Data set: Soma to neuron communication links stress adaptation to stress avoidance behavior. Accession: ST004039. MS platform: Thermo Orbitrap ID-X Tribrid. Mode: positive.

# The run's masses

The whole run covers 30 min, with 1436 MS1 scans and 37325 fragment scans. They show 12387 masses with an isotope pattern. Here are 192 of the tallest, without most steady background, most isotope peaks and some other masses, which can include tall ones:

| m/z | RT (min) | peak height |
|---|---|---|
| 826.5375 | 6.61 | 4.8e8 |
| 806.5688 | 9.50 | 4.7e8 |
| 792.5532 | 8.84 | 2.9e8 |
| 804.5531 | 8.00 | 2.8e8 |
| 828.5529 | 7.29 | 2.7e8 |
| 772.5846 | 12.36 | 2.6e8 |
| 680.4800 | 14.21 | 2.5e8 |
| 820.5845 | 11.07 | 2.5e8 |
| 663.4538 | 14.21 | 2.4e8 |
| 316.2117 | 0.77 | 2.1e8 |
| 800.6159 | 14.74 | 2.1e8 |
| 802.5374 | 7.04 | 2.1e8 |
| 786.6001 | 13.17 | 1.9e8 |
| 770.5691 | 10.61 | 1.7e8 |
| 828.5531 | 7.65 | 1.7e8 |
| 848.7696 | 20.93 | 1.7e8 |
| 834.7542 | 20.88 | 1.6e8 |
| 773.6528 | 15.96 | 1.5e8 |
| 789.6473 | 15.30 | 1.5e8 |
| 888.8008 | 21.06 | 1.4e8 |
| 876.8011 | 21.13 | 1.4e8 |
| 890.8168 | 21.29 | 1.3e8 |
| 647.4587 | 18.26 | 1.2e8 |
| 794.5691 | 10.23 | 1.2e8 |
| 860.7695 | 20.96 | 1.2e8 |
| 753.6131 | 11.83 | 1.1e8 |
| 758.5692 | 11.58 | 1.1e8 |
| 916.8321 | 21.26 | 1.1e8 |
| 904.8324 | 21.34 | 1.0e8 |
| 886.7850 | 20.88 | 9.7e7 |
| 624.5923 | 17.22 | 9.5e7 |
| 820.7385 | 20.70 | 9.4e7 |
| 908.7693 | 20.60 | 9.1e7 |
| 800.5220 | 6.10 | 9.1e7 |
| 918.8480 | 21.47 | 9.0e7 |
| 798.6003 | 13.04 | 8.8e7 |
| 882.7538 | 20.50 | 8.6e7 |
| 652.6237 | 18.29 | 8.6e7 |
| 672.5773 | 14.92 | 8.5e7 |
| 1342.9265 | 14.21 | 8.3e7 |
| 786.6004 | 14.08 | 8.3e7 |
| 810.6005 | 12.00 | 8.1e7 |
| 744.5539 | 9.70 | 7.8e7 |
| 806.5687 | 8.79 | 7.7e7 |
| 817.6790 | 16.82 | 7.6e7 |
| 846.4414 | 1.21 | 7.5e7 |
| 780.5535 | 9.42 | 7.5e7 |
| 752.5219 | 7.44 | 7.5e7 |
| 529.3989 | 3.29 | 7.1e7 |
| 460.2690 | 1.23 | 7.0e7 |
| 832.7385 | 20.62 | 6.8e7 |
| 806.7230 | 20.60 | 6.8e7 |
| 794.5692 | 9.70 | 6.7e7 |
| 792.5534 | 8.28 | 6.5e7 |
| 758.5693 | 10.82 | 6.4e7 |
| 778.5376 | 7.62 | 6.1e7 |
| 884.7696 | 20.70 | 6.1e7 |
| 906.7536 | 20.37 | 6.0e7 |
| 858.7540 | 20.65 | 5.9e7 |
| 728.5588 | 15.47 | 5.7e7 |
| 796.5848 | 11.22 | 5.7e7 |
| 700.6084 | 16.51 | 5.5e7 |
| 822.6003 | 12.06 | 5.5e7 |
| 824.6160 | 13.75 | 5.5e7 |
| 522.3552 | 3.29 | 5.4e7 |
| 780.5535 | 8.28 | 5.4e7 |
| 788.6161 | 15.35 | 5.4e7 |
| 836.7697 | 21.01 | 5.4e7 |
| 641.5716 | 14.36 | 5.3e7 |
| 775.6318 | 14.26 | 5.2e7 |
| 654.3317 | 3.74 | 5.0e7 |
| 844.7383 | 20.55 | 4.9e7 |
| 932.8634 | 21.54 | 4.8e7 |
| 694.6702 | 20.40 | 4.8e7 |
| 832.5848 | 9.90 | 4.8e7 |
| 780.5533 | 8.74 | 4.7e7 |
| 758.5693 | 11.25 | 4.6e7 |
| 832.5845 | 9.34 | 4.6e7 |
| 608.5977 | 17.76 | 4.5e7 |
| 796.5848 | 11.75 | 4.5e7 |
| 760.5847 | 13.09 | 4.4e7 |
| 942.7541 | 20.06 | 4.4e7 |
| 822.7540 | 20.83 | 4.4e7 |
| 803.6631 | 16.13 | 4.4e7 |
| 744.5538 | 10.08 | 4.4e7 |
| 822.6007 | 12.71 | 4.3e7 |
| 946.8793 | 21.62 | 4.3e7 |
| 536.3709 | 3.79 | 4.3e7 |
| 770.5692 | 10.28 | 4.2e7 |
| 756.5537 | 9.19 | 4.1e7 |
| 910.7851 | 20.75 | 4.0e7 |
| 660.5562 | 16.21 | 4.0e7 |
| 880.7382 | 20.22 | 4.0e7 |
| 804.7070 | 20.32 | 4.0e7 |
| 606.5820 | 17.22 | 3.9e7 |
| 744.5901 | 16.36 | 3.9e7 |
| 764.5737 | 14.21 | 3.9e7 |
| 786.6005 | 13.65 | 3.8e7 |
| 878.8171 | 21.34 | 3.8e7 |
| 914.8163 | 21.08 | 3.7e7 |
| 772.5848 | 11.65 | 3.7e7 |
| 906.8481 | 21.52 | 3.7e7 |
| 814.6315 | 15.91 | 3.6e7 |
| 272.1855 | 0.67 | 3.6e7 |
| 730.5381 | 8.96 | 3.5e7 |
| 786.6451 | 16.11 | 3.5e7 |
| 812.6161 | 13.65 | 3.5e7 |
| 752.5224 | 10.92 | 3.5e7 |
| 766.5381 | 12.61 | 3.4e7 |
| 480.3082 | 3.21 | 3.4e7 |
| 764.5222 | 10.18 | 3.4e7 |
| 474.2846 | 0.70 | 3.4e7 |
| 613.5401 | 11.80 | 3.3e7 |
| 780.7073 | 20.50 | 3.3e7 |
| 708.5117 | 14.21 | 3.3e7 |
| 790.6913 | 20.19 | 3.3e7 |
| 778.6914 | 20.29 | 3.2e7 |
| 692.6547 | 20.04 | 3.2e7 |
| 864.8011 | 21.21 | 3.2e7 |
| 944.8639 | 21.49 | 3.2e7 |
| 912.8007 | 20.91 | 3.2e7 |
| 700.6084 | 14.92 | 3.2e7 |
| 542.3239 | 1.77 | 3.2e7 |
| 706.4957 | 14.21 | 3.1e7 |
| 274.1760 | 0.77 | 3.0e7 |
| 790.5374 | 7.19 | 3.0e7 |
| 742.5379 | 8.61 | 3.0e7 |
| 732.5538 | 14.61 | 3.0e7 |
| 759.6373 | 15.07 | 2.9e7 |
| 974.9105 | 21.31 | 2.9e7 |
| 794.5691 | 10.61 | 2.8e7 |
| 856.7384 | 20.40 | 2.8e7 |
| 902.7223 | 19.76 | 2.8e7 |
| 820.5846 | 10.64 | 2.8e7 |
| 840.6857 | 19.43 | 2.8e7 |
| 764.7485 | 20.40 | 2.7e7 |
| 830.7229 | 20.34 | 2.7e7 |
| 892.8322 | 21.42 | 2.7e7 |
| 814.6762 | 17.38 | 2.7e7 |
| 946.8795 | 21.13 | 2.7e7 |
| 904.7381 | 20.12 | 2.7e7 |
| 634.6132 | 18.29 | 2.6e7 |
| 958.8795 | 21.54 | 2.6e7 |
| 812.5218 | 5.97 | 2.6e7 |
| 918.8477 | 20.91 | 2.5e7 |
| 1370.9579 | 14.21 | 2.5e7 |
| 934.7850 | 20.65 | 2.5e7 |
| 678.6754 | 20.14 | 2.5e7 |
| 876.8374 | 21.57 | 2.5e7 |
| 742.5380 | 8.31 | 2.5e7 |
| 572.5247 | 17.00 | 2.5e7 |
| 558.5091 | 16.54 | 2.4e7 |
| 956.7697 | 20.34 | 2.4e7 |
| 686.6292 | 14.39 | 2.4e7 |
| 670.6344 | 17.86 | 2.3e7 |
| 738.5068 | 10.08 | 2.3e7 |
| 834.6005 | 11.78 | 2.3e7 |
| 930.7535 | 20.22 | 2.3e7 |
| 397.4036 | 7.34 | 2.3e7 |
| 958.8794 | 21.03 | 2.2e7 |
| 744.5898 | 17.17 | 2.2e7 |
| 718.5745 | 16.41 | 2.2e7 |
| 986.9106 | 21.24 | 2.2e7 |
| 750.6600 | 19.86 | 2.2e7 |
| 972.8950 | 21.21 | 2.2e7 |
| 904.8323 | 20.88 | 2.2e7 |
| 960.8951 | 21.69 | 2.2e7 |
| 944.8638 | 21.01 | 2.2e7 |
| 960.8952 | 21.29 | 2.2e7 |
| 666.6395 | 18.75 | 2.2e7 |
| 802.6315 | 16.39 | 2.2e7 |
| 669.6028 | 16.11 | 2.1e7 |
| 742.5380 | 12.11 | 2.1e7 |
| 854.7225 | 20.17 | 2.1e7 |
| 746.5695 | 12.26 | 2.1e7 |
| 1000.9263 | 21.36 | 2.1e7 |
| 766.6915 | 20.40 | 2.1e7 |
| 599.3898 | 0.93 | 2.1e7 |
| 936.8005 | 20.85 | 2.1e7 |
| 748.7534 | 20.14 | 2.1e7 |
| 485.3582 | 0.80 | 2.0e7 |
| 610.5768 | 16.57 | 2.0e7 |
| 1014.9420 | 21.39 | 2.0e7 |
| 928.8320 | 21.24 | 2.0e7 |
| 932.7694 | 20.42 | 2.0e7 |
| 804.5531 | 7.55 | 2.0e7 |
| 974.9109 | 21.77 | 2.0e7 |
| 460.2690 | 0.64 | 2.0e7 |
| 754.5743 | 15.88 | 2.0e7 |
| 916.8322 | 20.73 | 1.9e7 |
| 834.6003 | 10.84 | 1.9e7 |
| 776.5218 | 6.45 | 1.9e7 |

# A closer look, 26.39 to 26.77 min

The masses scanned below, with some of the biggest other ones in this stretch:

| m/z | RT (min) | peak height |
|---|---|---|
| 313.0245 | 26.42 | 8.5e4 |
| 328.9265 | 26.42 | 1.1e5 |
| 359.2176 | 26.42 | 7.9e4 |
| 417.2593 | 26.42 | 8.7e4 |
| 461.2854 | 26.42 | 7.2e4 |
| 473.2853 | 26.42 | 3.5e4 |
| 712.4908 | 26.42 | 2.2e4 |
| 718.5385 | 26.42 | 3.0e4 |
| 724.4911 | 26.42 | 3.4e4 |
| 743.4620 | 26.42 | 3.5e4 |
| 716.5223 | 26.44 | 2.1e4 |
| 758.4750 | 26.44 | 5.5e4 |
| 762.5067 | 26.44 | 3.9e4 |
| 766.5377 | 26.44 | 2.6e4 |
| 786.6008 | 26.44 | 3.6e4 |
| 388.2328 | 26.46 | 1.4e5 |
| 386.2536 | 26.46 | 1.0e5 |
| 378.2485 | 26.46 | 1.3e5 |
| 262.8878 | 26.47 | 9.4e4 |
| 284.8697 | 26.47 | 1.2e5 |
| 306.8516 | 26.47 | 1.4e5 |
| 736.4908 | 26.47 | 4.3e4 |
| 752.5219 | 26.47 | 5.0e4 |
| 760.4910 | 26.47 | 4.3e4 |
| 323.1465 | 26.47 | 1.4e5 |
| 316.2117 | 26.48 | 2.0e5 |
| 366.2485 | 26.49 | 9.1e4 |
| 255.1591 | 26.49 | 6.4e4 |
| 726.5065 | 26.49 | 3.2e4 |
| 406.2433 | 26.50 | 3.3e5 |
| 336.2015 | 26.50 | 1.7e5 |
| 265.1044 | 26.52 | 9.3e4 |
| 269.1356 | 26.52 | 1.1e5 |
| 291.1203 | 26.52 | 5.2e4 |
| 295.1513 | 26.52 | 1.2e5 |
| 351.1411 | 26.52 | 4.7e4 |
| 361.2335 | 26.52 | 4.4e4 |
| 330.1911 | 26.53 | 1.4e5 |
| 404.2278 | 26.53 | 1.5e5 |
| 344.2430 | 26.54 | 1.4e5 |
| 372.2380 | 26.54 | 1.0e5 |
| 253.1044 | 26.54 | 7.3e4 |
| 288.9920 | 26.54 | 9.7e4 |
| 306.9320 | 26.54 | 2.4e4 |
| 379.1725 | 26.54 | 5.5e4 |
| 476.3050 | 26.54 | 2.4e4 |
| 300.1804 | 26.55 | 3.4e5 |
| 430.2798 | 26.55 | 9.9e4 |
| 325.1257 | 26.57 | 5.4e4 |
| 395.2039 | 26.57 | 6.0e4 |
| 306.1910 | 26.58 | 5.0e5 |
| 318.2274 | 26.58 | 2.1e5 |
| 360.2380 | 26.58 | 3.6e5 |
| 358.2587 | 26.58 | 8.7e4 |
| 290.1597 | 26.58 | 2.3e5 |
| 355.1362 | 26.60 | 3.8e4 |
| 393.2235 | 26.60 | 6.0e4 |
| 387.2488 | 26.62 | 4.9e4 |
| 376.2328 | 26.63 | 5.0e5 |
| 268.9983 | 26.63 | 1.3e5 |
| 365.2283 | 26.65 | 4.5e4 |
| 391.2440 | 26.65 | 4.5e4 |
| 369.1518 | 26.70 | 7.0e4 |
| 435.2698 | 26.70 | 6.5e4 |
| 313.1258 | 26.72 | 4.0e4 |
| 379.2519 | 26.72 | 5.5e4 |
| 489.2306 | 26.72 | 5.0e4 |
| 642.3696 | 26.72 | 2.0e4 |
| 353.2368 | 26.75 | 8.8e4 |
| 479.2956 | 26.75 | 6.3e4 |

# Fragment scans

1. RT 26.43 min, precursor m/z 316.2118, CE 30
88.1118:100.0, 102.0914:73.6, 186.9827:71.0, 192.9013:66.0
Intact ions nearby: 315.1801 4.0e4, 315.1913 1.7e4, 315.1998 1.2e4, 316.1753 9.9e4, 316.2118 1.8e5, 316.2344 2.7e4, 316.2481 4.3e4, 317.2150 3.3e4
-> Ion formula C16H30NO5+; adduct and structure open. Confidence 0.94.

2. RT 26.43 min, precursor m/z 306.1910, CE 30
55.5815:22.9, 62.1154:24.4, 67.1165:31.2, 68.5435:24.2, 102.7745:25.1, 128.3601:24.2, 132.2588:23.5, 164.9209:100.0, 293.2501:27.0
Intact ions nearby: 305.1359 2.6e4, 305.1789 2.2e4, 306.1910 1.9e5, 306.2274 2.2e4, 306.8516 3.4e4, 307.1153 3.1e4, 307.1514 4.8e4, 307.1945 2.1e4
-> Best ion formula, uncertain: C14H28NO6+. A better scan would help confirm this. Some main peaks are unassigned, so the spectrum may be mixed.

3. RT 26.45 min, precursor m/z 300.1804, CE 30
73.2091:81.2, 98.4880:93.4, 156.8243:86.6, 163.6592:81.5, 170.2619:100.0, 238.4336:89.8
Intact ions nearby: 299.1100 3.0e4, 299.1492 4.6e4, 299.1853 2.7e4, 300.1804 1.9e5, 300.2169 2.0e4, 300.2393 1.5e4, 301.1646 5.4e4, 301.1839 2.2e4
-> Best ion formula, uncertain: C15H26NO5+. This ion alone may not settle the call. Some main peaks are unassigned, so the spectrum may be mixed.

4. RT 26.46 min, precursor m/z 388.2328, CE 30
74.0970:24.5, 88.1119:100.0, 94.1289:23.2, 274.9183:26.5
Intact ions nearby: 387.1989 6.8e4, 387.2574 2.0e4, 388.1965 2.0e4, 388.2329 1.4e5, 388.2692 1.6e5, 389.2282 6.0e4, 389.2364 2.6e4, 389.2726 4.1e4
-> Best ion formula, uncertain: C19H34NO7+. This ion alone may not settle the call. Confidence 0.71. The spectrum may be mixed.

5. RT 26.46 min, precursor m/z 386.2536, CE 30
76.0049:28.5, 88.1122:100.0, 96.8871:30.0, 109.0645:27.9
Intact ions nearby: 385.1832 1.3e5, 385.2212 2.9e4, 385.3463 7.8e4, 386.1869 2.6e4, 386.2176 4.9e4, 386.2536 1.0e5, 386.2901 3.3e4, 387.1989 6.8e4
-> Best ion formula, uncertain: C20H36NO6+. Confidence 0.59. The spectrum may be mixed.

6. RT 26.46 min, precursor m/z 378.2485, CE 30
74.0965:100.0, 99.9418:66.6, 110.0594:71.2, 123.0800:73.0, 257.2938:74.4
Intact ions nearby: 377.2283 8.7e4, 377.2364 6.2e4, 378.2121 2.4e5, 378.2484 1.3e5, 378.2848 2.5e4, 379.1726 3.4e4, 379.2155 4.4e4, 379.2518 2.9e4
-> Assigned ions: 123.0800 C8H11O+, 110.0594 C6H8NO+, 74.0965 C4H12N+. Best ion formula, uncertain: C18H36NO7+. Confidence 0.52. The spectrum may be mixed.

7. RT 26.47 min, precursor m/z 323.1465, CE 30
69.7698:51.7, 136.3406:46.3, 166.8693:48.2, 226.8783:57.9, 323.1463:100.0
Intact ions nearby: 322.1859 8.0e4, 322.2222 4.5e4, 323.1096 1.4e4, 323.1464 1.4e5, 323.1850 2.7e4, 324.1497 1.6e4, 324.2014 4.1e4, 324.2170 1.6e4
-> Ion formula C15H24NaO6+; adduct and structure open. This ion alone may not settle the call. Some main peaks are unassigned, so the spectrum may be mixed.

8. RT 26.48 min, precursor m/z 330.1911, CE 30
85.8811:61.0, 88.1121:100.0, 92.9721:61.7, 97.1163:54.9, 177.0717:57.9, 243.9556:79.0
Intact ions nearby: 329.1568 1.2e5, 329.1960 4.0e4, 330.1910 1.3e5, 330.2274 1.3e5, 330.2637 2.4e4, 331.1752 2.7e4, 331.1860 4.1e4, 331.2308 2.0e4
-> Best ion formula, uncertain: C16H28NO6+. Some main peaks are unassigned, so the spectrum may be mixed. The spectrum may be mixed.

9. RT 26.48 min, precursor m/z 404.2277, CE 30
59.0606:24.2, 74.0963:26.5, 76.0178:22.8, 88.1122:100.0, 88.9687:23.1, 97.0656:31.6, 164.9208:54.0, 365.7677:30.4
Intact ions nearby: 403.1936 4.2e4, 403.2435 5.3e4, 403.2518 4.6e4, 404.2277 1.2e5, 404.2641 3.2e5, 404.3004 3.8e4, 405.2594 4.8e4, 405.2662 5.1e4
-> Low-mass fragments fit 88.1122 C5H14N+, 74.0963 C4H12N+, 59.0606 C2H7N2+. The spectrum may be mixed.

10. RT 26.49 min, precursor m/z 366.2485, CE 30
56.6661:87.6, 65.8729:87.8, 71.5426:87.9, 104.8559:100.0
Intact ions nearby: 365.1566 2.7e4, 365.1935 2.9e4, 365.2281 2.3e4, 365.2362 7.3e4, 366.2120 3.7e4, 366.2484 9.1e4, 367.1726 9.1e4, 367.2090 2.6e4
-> Best ion formula, uncertain: C17H36NO7+. This ion alone may not settle the call. Some main peaks are unassigned, so the spectrum may be mixed.

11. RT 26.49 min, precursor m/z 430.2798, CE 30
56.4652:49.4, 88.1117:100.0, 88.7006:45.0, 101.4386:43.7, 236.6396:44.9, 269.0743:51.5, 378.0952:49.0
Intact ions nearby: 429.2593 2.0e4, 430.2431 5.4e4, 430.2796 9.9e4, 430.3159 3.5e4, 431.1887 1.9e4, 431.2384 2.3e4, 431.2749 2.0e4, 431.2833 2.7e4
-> Best ion formula, uncertain: C22H40NO7+. This ion alone may not settle the call. Some main peaks are unassigned, so the spectrum may be mixed.

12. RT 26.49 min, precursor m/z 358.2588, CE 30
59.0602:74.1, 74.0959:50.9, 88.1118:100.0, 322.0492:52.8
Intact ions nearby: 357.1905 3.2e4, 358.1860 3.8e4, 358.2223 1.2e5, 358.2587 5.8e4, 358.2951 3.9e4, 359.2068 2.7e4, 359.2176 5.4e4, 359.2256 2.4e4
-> Best ion formula, uncertain: C19H36NO5+. This ion alone may not settle the call. Confidence 0.86. The spectrum may be mixed.

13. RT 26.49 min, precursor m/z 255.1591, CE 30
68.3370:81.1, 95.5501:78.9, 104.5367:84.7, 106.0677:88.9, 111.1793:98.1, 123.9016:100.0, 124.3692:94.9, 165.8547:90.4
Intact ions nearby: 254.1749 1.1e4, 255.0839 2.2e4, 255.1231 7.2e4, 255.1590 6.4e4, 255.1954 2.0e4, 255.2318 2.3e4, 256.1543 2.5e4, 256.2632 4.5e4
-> Best ion formula, uncertain: C14H23O4+. A better scan would help confirm this. Some main peaks are unassigned, so the spectrum may be mixed. The spectrum may be mixed.

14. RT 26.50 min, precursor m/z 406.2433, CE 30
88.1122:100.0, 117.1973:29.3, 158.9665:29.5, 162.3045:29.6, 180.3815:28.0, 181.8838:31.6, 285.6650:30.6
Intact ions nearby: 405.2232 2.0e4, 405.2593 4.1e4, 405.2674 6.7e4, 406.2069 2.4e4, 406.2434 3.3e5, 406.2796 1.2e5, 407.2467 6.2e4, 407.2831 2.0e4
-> Best ion formula, uncertain: C19H36NO8+. A better scan would help confirm this. Some main peaks are unassigned, so the spectrum may be mixed.

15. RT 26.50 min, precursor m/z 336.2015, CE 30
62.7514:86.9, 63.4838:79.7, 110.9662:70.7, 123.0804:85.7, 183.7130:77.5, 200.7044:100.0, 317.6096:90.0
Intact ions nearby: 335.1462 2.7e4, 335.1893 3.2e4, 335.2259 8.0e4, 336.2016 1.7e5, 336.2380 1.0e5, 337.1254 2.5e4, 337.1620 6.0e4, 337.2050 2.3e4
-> Ion formula C15H30NO7+; adduct and structure open. This ion alone may not settle the call. Some main peaks are unassigned, so the spectrum may be mixed.

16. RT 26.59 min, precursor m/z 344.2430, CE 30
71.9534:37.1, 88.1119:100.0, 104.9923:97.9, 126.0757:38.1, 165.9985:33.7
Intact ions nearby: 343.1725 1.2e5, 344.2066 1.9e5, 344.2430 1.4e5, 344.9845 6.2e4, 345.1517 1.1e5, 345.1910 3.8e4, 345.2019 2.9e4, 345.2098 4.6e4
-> Best ion formula, uncertain: C18H34NO5+. A better scan would help confirm this. Some main peaks are unassigned, so the spectrum may be mixed. The spectrum may be mixed.

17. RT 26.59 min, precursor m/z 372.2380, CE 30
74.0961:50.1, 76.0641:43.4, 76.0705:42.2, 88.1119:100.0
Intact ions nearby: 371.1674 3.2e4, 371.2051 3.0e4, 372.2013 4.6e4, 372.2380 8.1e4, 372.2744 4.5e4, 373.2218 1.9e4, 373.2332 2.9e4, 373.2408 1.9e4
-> Best ion formula, uncertain: C19H34NO6+. This ion alone may not settle the call. Confidence 0.71. The spectrum may be mixed.

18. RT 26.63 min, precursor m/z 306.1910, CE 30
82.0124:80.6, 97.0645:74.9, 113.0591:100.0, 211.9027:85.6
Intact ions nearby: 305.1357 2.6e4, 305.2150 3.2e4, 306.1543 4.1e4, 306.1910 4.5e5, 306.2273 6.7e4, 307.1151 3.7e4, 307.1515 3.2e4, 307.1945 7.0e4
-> Peaks explained: 113.0591 C6H9O2+, 97.0645 C6H9O+. Best ion formula, uncertain: C14H28NO6+. Confidence 0.76.

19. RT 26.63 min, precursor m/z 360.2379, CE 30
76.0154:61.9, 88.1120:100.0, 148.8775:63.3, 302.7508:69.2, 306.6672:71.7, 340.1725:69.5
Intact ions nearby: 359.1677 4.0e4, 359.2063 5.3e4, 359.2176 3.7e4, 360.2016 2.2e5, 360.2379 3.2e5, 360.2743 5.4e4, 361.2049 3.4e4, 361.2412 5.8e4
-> Best ion formula, uncertain: C18H34NO6+. A better scan would help confirm this. Some main peaks are unassigned, so the spectrum may be mixed.

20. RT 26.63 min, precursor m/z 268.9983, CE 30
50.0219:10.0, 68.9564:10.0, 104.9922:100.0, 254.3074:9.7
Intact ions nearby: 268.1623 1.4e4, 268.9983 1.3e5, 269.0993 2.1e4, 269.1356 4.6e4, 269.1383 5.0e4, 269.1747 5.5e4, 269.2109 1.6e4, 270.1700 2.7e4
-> Likely salt cluster ion: C6H9O6Na4+. A better scan would help confirm this. Confidence 0.95. The spectrum may be mixed.

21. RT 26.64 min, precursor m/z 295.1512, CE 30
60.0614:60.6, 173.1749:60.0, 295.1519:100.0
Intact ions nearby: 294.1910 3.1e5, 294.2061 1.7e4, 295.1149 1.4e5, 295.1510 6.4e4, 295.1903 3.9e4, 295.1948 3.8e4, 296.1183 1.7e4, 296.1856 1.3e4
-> Best ion formula, uncertain: C14H24NaO5+. This ion alone may not settle the call. The spectrum may be mixed.

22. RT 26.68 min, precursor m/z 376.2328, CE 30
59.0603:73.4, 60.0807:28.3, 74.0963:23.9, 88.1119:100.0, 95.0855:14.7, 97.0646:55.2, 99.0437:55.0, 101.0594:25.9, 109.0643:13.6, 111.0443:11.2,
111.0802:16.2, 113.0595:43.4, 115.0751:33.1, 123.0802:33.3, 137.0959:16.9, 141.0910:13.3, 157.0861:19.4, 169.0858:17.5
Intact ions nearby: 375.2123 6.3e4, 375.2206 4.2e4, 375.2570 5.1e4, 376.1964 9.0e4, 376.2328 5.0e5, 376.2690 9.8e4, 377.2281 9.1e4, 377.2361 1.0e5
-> Peaks explained: 123.0802 C8H11O+, 115.0751 C6H11O2+, 113.0595 C6H9O2+, 101.0594 C5H9O2+, 99.0437 C5H7O2+, 97.0646 C6H9O+. Best ion formula, uncertain: C18H34NO7+. Confidence 0.65.

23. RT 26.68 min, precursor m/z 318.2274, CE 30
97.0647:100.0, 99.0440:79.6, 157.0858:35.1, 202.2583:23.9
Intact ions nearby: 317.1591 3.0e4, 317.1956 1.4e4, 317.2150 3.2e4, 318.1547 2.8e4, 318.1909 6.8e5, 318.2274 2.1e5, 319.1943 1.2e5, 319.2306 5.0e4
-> Best ion formula, uncertain: C16H32NO5+. Confidence 0.72. The spectrum may be mixed.

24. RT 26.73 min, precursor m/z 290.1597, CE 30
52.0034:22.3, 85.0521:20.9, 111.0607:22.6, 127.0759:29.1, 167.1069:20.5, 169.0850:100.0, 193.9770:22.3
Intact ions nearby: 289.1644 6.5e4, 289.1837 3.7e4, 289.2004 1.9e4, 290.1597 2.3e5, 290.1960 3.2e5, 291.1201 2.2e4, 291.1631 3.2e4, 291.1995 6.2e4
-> Ion formula C13H24NO6+; adduct and structure open. Confidence 0.98.

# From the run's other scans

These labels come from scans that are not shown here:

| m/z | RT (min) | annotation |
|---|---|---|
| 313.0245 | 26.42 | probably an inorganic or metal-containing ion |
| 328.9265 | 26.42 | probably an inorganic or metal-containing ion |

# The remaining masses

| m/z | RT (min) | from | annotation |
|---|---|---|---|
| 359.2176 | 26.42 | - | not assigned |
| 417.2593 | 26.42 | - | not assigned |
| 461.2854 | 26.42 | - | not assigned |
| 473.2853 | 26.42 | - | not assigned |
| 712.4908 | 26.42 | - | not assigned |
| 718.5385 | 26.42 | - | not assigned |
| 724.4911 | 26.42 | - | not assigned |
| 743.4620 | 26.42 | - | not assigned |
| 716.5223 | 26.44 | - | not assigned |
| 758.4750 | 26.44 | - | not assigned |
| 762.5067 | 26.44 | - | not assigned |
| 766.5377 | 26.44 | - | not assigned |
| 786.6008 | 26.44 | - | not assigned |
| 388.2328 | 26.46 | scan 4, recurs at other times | tentatively C19H34NO7+ (the spectrum may be mixed) (perhaps background, or a peak's tail) |
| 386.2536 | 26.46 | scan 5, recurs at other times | tentatively C20H36NO6+ (the spectrum may be mixed) (perhaps background, or a peak's tail) |
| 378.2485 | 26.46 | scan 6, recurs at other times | tentatively C18H36NO7+ (the spectrum may be mixed) (perhaps background, or a peak's tail) |
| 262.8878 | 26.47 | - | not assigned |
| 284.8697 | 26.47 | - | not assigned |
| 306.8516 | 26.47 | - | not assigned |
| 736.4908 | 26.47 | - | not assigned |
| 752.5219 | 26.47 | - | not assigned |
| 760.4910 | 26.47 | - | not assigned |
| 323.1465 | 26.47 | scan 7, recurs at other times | probably C15H24NaO6+ (the spectrum may be mixed) (perhaps background, or a peak's tail) |
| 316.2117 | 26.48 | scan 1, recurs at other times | C16H30NO5+ (perhaps background, or a peak's tail) |
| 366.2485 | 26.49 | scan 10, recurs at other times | tentatively C17H36NO7+ (the spectrum may be mixed) (perhaps background, or a peak's tail) |
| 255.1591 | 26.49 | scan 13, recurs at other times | tentatively C14H23O4+ (the spectrum may be mixed) (perhaps background, or a peak's tail) |
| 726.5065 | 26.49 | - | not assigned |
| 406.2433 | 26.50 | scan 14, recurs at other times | tentatively C19H36NO8+ (the spectrum may be mixed) (perhaps background, or a peak's tail) |
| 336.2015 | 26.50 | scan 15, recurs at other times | probably C15H30NO7+ (the spectrum may be mixed) (perhaps background, or a peak's tail) |
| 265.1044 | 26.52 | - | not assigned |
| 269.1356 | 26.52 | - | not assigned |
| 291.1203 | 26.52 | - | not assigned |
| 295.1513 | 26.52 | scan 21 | tentatively C14H24NaO5+ (the spectrum may be mixed) |
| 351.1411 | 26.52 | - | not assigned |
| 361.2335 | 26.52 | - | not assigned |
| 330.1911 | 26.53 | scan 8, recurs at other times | tentatively C16H28NO6+ (the spectrum may be mixed) (perhaps background, or a peak's tail) |
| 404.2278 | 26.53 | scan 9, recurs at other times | not assigned (perhaps background, or a peak's tail) |
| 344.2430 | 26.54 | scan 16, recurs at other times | tentatively C18H34NO5+ (the spectrum may be mixed) (perhaps background, or a peak's tail) |
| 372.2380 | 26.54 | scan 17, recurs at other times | tentatively C19H34NO6+ (the spectrum may be mixed) (perhaps background, or a peak's tail) |
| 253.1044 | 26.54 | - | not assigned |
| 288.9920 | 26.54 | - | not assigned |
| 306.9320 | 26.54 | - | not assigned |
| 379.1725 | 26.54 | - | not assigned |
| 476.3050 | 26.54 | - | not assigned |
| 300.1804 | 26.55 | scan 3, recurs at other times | tentatively C15H26NO5+ (the spectrum may be mixed) (perhaps background, or a peak's tail) |
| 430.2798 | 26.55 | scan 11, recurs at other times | tentatively C22H40NO7+ (the spectrum may be mixed) (perhaps background, or a peak's tail) |
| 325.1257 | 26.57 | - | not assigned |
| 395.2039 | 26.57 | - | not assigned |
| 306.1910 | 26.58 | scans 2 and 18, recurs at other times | tentatively C14H28NO6+ (the spectrum may be mixed) (perhaps background, or a peak's tail) |
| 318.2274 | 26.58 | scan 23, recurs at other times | tentatively C16H32NO5+ (the spectrum may be mixed) (perhaps background, or a peak's tail) |
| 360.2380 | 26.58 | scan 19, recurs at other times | tentatively C18H34NO6+ (the spectrum may be mixed) (perhaps background, or a peak's tail) |
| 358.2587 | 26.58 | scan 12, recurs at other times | tentatively C19H36NO5+ (the spectrum may be mixed) (perhaps background, or a peak's tail) |
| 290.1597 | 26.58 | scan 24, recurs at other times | C13H24NO6+ (perhaps background, or a peak's tail) |
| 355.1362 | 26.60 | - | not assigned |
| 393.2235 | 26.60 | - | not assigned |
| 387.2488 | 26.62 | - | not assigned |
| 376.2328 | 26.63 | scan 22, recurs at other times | tentatively C18H34NO7+ (perhaps background, or a peak's tail) |
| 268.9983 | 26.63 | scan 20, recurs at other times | probably a salt cluster ion (perhaps background, or a peak's tail) |
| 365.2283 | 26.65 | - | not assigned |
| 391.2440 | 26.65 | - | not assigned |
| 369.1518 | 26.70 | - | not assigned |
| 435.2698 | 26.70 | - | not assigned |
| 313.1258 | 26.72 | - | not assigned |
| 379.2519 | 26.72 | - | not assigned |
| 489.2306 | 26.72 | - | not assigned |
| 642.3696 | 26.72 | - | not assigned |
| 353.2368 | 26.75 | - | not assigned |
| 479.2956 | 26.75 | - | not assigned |